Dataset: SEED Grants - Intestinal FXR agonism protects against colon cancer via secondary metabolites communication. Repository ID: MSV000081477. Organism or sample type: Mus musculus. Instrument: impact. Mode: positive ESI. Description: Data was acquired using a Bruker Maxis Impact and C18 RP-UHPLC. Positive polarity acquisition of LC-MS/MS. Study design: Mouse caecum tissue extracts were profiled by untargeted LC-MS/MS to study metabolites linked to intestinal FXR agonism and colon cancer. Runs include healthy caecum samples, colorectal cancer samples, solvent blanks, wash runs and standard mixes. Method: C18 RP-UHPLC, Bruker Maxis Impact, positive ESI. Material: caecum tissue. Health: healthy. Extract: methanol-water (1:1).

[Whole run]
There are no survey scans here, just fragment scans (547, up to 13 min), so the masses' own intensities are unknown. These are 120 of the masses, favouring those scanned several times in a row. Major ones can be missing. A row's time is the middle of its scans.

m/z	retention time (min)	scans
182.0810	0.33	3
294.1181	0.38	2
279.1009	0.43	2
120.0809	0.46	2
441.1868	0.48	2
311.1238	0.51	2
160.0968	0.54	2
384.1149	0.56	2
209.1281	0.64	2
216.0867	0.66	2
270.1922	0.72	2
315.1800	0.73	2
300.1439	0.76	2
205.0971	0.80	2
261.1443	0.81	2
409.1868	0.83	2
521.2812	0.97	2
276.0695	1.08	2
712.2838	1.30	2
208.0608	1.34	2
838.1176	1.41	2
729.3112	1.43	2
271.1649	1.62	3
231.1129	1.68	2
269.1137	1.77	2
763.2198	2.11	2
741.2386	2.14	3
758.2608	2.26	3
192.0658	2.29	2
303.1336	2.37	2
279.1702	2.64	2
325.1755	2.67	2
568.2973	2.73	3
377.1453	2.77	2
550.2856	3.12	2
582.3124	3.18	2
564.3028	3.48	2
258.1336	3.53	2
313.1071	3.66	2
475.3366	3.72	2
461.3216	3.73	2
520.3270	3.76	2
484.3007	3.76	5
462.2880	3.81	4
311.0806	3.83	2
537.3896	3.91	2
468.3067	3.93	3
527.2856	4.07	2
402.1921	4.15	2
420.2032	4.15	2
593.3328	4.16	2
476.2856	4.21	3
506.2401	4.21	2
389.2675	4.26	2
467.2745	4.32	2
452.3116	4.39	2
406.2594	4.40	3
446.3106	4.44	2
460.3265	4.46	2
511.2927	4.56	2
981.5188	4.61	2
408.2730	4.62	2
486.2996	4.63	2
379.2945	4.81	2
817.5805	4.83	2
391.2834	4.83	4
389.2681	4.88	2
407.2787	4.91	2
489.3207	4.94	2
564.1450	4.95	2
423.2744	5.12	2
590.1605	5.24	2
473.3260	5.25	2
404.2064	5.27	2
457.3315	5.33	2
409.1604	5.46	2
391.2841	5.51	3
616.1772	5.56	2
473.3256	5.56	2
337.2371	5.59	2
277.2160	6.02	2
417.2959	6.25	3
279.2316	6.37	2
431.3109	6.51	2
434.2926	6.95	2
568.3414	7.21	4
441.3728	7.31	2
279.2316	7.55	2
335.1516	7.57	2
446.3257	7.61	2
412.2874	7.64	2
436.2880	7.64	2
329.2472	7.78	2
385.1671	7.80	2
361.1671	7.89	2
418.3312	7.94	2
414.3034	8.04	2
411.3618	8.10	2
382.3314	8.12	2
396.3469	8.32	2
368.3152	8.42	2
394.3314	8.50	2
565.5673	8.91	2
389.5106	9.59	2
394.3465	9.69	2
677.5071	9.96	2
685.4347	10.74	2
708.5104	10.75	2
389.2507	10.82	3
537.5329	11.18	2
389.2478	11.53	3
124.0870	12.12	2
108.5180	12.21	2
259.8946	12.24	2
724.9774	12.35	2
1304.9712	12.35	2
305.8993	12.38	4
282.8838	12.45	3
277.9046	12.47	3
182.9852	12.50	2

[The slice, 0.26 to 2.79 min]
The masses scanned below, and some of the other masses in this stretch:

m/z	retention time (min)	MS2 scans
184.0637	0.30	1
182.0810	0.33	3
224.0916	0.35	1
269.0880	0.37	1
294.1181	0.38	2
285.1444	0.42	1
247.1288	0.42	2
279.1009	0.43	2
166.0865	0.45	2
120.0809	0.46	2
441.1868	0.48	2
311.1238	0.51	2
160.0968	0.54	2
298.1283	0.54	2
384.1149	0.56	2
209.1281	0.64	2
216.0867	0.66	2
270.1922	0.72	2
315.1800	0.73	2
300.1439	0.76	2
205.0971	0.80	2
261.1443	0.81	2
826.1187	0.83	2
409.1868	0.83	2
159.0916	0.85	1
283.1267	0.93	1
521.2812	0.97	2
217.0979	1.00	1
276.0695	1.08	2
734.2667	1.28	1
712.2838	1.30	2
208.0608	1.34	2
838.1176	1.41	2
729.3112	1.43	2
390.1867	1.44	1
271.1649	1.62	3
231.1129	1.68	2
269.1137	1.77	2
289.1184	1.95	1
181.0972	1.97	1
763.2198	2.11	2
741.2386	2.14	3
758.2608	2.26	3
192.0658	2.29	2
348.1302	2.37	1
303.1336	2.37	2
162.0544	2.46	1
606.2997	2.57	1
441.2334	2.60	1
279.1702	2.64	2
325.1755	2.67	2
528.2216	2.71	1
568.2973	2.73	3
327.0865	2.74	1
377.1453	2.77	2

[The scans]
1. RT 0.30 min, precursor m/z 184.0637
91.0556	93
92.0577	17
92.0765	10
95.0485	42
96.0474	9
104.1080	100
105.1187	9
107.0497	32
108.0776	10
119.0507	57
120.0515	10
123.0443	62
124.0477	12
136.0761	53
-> Mass differences fit SO3 to 104.1080. Fragments with one fitting formula: 107.0497 C7H7O+.

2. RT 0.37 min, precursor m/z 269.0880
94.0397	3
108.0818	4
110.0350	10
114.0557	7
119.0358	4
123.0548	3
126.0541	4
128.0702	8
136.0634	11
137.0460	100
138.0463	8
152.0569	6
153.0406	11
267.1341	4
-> Tentatively Inosine, O=c1nc[nH]c2c1ncn2C1OC(CO)C(O)C1O (C10H12N4O5, [M+H]+). (p = 0.55).
Assigned peaks: 110.0350 C4H4N3O+; 114.0557 C5H8NO2+; 126.0541 C6H8NO2+; 128.0702 C6H10NO2+; 136.0634 C7H8N2O+•; 137.0460 C5H5N4O+; 153.0406 C5H5N4O2+
Ranked candidates for C10H12N4O5 [M+H]+: Inosine, O=c1nc[nH]c2c1ncn2C1OC(CO)C(O)C1O (0.55); Allopurinol riboside, OCC1OC(n2ncc3c(O)ncnc32)C(O)C1O (0.16); something else (0.29)

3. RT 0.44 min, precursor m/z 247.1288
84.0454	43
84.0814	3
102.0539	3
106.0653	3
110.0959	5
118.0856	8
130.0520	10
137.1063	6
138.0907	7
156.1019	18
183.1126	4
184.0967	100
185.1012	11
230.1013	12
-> Tentatively gamma-glutamylvaline, CC(C)C(NC(=O)CCC(N)C(=O)O)C(=O)O (C10H18N2O5, [M+H]+). (p = 0.53). Likely class: Carboxylic acids and derivatives.
Assigned peaks: 110.0959 C7H12N+; 118.0856 C5H12NO2+; 130.0520 C8H6N2+•; 137.1063 C8H13N2+; 138.0907 C8H12NO+; 156.1019 C8H14NO2+ (C2H5NO3 lost); 183.1126 C9H15N2O2+ (CH2O2 + H2O lost); 184.0967 C9H14NO3+ (CH5NO2 lost)
Ranked candidates for C10H18N2O5 [M+H]+: gamma-glutamylvaline, CC(C)C(NC(=O)CCC(N)C(=O)O)C(=O)O (0.53); 2-amino-5-[[(1S)-1-carboxybutyl]amino]-5-oxopentanoic acid, CCCC(NC(=O)CCC(N)C(=O)O)C(=O)O (0.04); H-glu-val-oh, CC(C)C(NC(=O)C(N)CCC(=O)O)C(=O)O (0.03); something else (0.40)

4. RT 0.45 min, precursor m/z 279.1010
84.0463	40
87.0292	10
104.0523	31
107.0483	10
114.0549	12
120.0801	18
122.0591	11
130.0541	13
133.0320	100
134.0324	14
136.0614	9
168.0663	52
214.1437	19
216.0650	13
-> Tentatively gamma-Glutamylmethionine, CSCCC(NC(=O)CCC(N)C(=O)O)C(=O)O (C10H18N2O5S, [M+H]+). (p = 0.58). Likely class: Carboxylic acids and derivatives.
Assigned peaks: 104.0523 C4H10NS+; 107.0483 C7H7O+; 114.0549 C5H8NO2+; 120.0801 C8H10N+; 122.0591 C7H8NO+; 133.0320 C5H9O2S+; 136.0614 C4H10NO4+; 168.0663 C8H10NO3+
Ranked candidates for C10H18N2O5S [M+H]+: gamma-Glutamylmethionine, CSCCC(NC(=O)CCC(N)C(=O)O)C(=O)O (0.58); something else (0.42)

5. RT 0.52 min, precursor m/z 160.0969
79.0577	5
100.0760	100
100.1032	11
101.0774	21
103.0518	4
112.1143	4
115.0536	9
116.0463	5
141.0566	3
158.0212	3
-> Ion C7H14NO3+, likely [M+H]+ of C7H13NO3; structure open. This scan alone may not settle the call. (p = 0.93).
Assigned peaks: 100.0760 C5H10NO+ (C2H4O2 lost)
Ranked candidates for C7H13NO3 [M+H]+: C2:0 N-Acyl 5-aminovaleric acid, CC(=O)NCCCCC(=O)O (0.34); 3-morpholin-4-ylpropanoic acid, O=C(O)CCN1CCOCC1 (0.03); something else (0.63)

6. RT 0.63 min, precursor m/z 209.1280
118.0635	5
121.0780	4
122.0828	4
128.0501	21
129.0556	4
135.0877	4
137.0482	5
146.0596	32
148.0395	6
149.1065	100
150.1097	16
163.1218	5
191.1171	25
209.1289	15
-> The ion is C11H17N2O2+. This scan alone may not settle the call. (p = 0.96).
Assigned peaks: 128.0501 C9H6N+; 146.0596 C9H8NO+; 149.1065 C9H13N2+ (C2H4O2 lost); 191.1171 C11H15N2O+ (H2O lost); 209.1289 precursor

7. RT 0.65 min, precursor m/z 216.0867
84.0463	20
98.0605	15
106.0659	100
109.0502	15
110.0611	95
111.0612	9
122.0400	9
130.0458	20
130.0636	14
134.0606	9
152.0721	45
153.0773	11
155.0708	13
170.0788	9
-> Ion formula probably C9H14NO5+.

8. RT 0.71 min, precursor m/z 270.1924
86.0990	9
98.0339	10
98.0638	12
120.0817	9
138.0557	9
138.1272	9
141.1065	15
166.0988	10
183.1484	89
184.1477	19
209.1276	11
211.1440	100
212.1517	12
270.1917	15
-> Tentatively cyclo(L-Leu-Arg), CC(C)CC1NC(=O)C(CCCNC(=N)N)NC1=O or a related isomer (C12H23N5O2, [M+H]+). (p = 0.50). Likely class: Carboxylic acids and derivatives.
Assigned peaks: 120.0817 C8H10N+; 138.0557 C7H8NO2+; 138.1272 C9H16N+; 183.1484 C10H19N2O+ (C2H5N3O lost); 209.1276 C11H17N2O2+ (CH7N3 lost); 211.1440 C11H19N2O2+ (CH5N3 lost); 270.1917 precursor
Ranked candidates for C12H23N5O2 [M+H]+: cyclo(L-Leu-Arg), CC(C)CC1NC(=O)C(CCCNC(=N)N)NC1=O (0.40); CCC(C)C1NC(=O)C(CCCNC(=N)N)NC1=O (in silico) (0.05); something else (0.55)

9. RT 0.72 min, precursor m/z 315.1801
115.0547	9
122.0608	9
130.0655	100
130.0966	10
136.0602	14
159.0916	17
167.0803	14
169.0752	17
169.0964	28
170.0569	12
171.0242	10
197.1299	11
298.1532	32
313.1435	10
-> Ion C17H23N4O2+, likely [M+H]+ of C17H22N4O2; structure open. This scan alone may not settle the call. (p = 0.85).
Assigned peaks: 115.0547 C9H7+; 122.0608 C7H8NO+; 130.0655 C9H8N+; 130.0966 C5H12N3O+; 159.0916 C10H11N2+; 169.0752 C11H9N2+; 169.0964 C8H13N2O2+

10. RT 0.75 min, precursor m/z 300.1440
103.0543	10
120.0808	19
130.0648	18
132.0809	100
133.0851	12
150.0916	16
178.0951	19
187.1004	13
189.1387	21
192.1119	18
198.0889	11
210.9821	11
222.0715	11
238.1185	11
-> Ion formula probably C14H22NO6+. (p = 0.87).
Assigned peaks: 103.0543 C8H7+; 120.0808 C8H10N+; 130.0648 C9H8N+; 132.0809 C9H10N+; 150.0916 C9H12NO+; 198.0889 C10H14O4+•

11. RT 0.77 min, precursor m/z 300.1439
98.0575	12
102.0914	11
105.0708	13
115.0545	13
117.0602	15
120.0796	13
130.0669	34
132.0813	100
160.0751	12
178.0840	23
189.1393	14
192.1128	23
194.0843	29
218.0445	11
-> Ion formula probably C14H22NO6+. (p = 0.77).
Assigned peaks: 102.0914 C5H12NO+; 105.0708 C8H9+; 115.0545 C9H7+; 132.0813 C9H10N+; 160.0751 C10H10NO+

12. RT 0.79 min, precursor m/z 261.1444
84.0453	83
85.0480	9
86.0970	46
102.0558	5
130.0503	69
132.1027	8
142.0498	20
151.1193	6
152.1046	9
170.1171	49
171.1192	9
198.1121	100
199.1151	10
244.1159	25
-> Likely gamma-Glutamylleucine, CC(C)CC(NC(=O)CCC(N)C(=O)O)C(=O)O or a close isomer (C11H20N2O5, [M+H]+). (p = 0.88). Likely class: Carboxylic acids and derivatives.
Assigned peaks: 84.0453 C4H6NO+; 86.0970 C5H12N+; 102.0558 C4H8NO2+; 130.0503 C5H8NO3+; 132.1027 C6H14NO2+; 142.0498 C6H8NO3+; 170.1171 C9H16NO2+ (C2H5NO3 lost); 198.1121 C10H16NO3+ (CH5NO2 lost)
Ranked candidates for C11H20N2O5 [M+H]+: gamma-Glutamylleucine, CC(C)CC(NC(=O)CCC(N)C(=O)O)C(=O)O (0.46); gamma-Glu-Ile, CCC(C)C(NC(=O)CCC(N)C(=O)O)C(=O)O (0.05); CC(C)CC(NC(CCC(N)=O)C(=O)O)C(=O)O (0.04); Glu-Leu, CC(C)CC(NC(=O)C(N)CCC(=O)O)C(=O)O (0.03); something else (0.42)

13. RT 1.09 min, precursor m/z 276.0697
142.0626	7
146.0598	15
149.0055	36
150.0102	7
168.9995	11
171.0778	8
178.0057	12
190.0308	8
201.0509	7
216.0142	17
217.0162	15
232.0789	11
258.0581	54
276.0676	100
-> Ion formula probably C14H14NO3S+. This scan alone may not settle the call. (p = 0.62).
Assigned peaks: 146.0598 C9H8NO+; 149.0055 C8H5OS+; 232.0789 C13H14NOS+ (CO2 lost); 258.0581 C14H12NO2S+ (H2O lost); 276.0676 precursor

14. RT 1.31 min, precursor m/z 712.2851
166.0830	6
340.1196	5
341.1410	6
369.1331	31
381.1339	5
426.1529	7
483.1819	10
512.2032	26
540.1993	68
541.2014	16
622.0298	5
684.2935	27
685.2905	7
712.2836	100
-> Formula candidates: C39H42N3O10+, score 0.22.

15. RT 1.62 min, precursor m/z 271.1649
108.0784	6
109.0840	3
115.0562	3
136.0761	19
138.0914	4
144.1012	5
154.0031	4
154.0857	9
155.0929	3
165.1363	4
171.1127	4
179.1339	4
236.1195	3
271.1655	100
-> Ion formula probably C13H23N2O4+. This scan alone may not settle the call.

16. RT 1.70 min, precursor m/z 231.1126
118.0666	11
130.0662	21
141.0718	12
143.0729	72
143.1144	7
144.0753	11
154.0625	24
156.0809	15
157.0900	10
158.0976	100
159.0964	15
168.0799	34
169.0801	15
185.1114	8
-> The ion is C13H15N2O2+. This scan alone may not settle the call.

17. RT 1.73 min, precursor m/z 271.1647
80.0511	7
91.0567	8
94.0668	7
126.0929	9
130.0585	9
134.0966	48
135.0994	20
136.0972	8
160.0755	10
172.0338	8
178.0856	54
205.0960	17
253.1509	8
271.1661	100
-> Ion formula probably C13H23N2O4+.

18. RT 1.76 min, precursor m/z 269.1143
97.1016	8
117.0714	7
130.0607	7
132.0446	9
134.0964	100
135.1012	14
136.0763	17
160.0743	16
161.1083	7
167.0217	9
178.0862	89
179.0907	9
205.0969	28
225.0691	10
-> Ion C12H17N2O5+, likely [M+H]+ of C12H16N2O5; structure open. (p = 0.85). Likely class: Carboxylic acids and derivatives.
Assigned peaks: 97.1016 C7H13+; 132.0446 C8H6NO+; 134.0964 C9H12N+; 136.0763 C8H10NO+; 161.1083 C10H13N2+; 178.0862 C10H12NO2+ (C2H5NO3 lost); 205.0969 C11H13N2O2+ (CH2O2 + H2O lost)
Ranked candidates for C12H16N2O5 [M+H]+: NC(CCCCn1c(C=O)ccc1C(=O)O)C(=O)O (in silico) (0.19); something else (0.81)

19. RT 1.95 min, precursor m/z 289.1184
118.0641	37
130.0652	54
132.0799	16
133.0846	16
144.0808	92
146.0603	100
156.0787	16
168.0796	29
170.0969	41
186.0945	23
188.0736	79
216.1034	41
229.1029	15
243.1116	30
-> Ion C15H17N2O4+, likely [M+H]+ of C15H16N2O4; structure open. (p = 0.81).
Assigned peaks: 130.0652 C9H8N+; 132.0799 C9H10N+; 144.0808 C10H10N+; 146.0603 C9H8NO+; 170.0969 C12H12N+
Ranked candidates for C15H16N2O4 [M+H]+: 3-(1H-indol-3-yl)-2-(3-oxobutanoylamino)propanoic acid, CC(=O)CC(=O)NC(Cc1c[nH]c2ccccc12)C(=O)O (0.15); C=CCOC(=O)NC(Cc1c[nH]c2ccccc12)C(=O)O (0.08); 3-(1H-indol-3-yl)-2-(4-oxobutanoylamino)propanoic acid, O=CCCC(=O)NC(Cc1c[nH]c2ccccc12)C(=O)O (0.03); 2-(diacetylamino)-3-(1H-indol-3-yl)propanoic acid, CC(=O)N(C(C)=O)C(Cc1c[nH]c2ccccc12)C(=O)O (0.03); something else (0.71)

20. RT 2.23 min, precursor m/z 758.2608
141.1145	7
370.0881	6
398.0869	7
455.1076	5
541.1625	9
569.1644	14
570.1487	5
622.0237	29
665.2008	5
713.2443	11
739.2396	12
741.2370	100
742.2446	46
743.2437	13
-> Mass differences fit NH3 to 741.2370.

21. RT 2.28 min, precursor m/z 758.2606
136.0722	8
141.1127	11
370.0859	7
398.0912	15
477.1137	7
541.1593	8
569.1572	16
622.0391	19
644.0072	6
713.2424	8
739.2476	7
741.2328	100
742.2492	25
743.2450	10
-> Mass differences fit NH3 to 741.2328. Formula candidates: C32H44N3O18+, score 0.44.

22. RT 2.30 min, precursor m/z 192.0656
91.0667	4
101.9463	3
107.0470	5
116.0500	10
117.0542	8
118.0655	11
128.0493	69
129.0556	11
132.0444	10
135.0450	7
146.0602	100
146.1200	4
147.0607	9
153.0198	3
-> [M+H]+ of C10H9NO3, probably (2-oxo-2,3-dihydro-1H-indol-3-yl)acetic acid, O=C(O)CC1C(O)=Nc2ccccc21. (p = 0.86). Likely class: Indoles and derivatives.
Assigned peaks: 116.0500 C8H6N+ (C2H4O3 lost); 118.0655 C8H8N+ (C2H2O3 lost); 128.0493 C9H6N+ (CH2O2 + H2O lost); 132.0444 C8H6NO+ (*C1C(O)=Nc2ccccc21); 135.0450 C8H7O2+ (C2H3NO lost); 146.0602 C9H8NO+ (CH2O2 lost)
Ranked candidates for C10H9NO3 [M+H]+: (2-oxo-2,3-dihydro-1H-indol-3-yl)acetic acid, O=C(O)CC1C(O)=Nc2ccccc21 (0.86); something else (0.14)

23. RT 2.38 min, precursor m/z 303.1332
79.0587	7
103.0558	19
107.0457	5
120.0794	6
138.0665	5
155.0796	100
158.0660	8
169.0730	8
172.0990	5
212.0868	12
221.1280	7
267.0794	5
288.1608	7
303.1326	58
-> Ion formula probably C16H19N2O4+. Much of the strong signal is not assigned to this ion.

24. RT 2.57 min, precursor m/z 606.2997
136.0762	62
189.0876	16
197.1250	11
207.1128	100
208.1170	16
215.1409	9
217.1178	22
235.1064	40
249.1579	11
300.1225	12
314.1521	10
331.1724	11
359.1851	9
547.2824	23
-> Fragments with one fitting formula: 136.0762 C8H10NO+.

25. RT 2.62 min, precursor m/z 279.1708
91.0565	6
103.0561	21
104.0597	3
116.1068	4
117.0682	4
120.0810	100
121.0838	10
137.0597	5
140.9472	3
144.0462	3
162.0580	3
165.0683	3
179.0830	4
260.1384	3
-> Ion C15H23N2O3+, likely [M+H]+ of C15H22N2O3; structure open. (p = 0.89). Likely class: Carboxylic acids and derivatives. This scan alone may not settle the call.
Assigned peaks: 120.0810 C8H10N+; 137.0597 C8H9O2+

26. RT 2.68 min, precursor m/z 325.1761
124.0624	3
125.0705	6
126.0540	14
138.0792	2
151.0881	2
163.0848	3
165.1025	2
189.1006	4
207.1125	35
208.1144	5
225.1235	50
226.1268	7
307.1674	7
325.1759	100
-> Ion C16H25N2O5+, likely [M+H]+ of C16H24N2O5; structure open. This scan alone may not settle the call. (p = 0.73).
Assigned peaks: 125.0705 C6H9N2O+; 207.1125 C11H15N2O2+; 225.1235 C11H17N2O3+; 325.1759 precursor

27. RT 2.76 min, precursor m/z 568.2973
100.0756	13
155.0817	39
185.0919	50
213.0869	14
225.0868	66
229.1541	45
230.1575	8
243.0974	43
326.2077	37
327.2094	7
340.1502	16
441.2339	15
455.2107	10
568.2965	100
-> Fragments with one fitting formula: 155.0817 C7H11N2O2+, 100.0756 C5H10NO+.

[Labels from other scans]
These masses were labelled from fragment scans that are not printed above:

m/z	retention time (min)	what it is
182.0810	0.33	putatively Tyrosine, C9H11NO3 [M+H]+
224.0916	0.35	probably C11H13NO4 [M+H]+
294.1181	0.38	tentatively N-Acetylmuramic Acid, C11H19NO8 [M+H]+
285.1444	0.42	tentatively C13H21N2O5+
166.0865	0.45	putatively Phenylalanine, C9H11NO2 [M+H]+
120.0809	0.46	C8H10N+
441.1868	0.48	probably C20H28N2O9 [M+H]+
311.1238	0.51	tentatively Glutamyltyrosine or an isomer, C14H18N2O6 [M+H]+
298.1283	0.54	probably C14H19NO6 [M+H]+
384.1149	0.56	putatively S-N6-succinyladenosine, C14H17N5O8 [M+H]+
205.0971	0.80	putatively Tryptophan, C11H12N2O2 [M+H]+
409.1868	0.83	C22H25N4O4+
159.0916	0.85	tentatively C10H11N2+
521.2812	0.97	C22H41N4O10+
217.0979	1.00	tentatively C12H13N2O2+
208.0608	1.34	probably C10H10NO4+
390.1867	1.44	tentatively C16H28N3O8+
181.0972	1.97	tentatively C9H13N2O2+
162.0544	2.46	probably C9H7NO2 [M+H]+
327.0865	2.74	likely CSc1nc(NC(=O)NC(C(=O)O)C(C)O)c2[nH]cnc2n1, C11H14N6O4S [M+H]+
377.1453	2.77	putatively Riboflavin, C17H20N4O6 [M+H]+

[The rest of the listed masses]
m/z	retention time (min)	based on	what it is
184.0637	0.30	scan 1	no label
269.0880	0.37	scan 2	tentatively Inosine, C10H12N4O5 [M+H]+
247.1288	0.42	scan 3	tentatively gamma-glutamylvaline, C10H18N2O5 [M+H]+
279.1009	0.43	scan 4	tentatively gamma-Glutamylmethionine, C10H18N2O5S [M+H]+
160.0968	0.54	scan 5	probably C7H13NO3 [M+H]+
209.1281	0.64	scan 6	probably C11H17N2O2+
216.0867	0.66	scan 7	tentatively C9H14NO5+
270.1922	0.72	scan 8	tentatively cyclo(L-Leu-Arg) or an isomer, C12H23N5O2 [M+H]+
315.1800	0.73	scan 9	probably C17H22N4O2 [M+H]+
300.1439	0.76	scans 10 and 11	tentatively C14H22NO6+
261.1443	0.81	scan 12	likely gamma-Glutamylleucine or an isomer, C11H20N2O5 [M+H]+
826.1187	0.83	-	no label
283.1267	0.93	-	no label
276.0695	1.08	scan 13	tentatively C14H14NO3S+
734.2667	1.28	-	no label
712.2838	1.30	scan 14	no label
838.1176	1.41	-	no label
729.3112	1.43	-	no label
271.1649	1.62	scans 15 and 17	tentatively C13H23N2O4+
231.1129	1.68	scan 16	probably C13H15N2O2+
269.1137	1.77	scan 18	probably C12H16N2O5 [M+H]+
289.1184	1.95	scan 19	probably C15H16N2O4 [M+H]+
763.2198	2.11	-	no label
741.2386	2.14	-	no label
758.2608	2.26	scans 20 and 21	no label
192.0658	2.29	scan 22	likely (2-oxo-2,3-dihydro-1H-indol-3-yl)acetic acid, C10H9NO3 [M+H]+
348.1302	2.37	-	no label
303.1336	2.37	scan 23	tentatively C16H19N2O4+ (the spectrum may be mixed)
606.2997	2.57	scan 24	no label
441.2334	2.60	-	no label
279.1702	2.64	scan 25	probably C15H22N2O3 [M+H]+
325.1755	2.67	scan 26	probably C16H24N2O5 [M+H]+
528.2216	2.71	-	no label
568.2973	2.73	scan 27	no label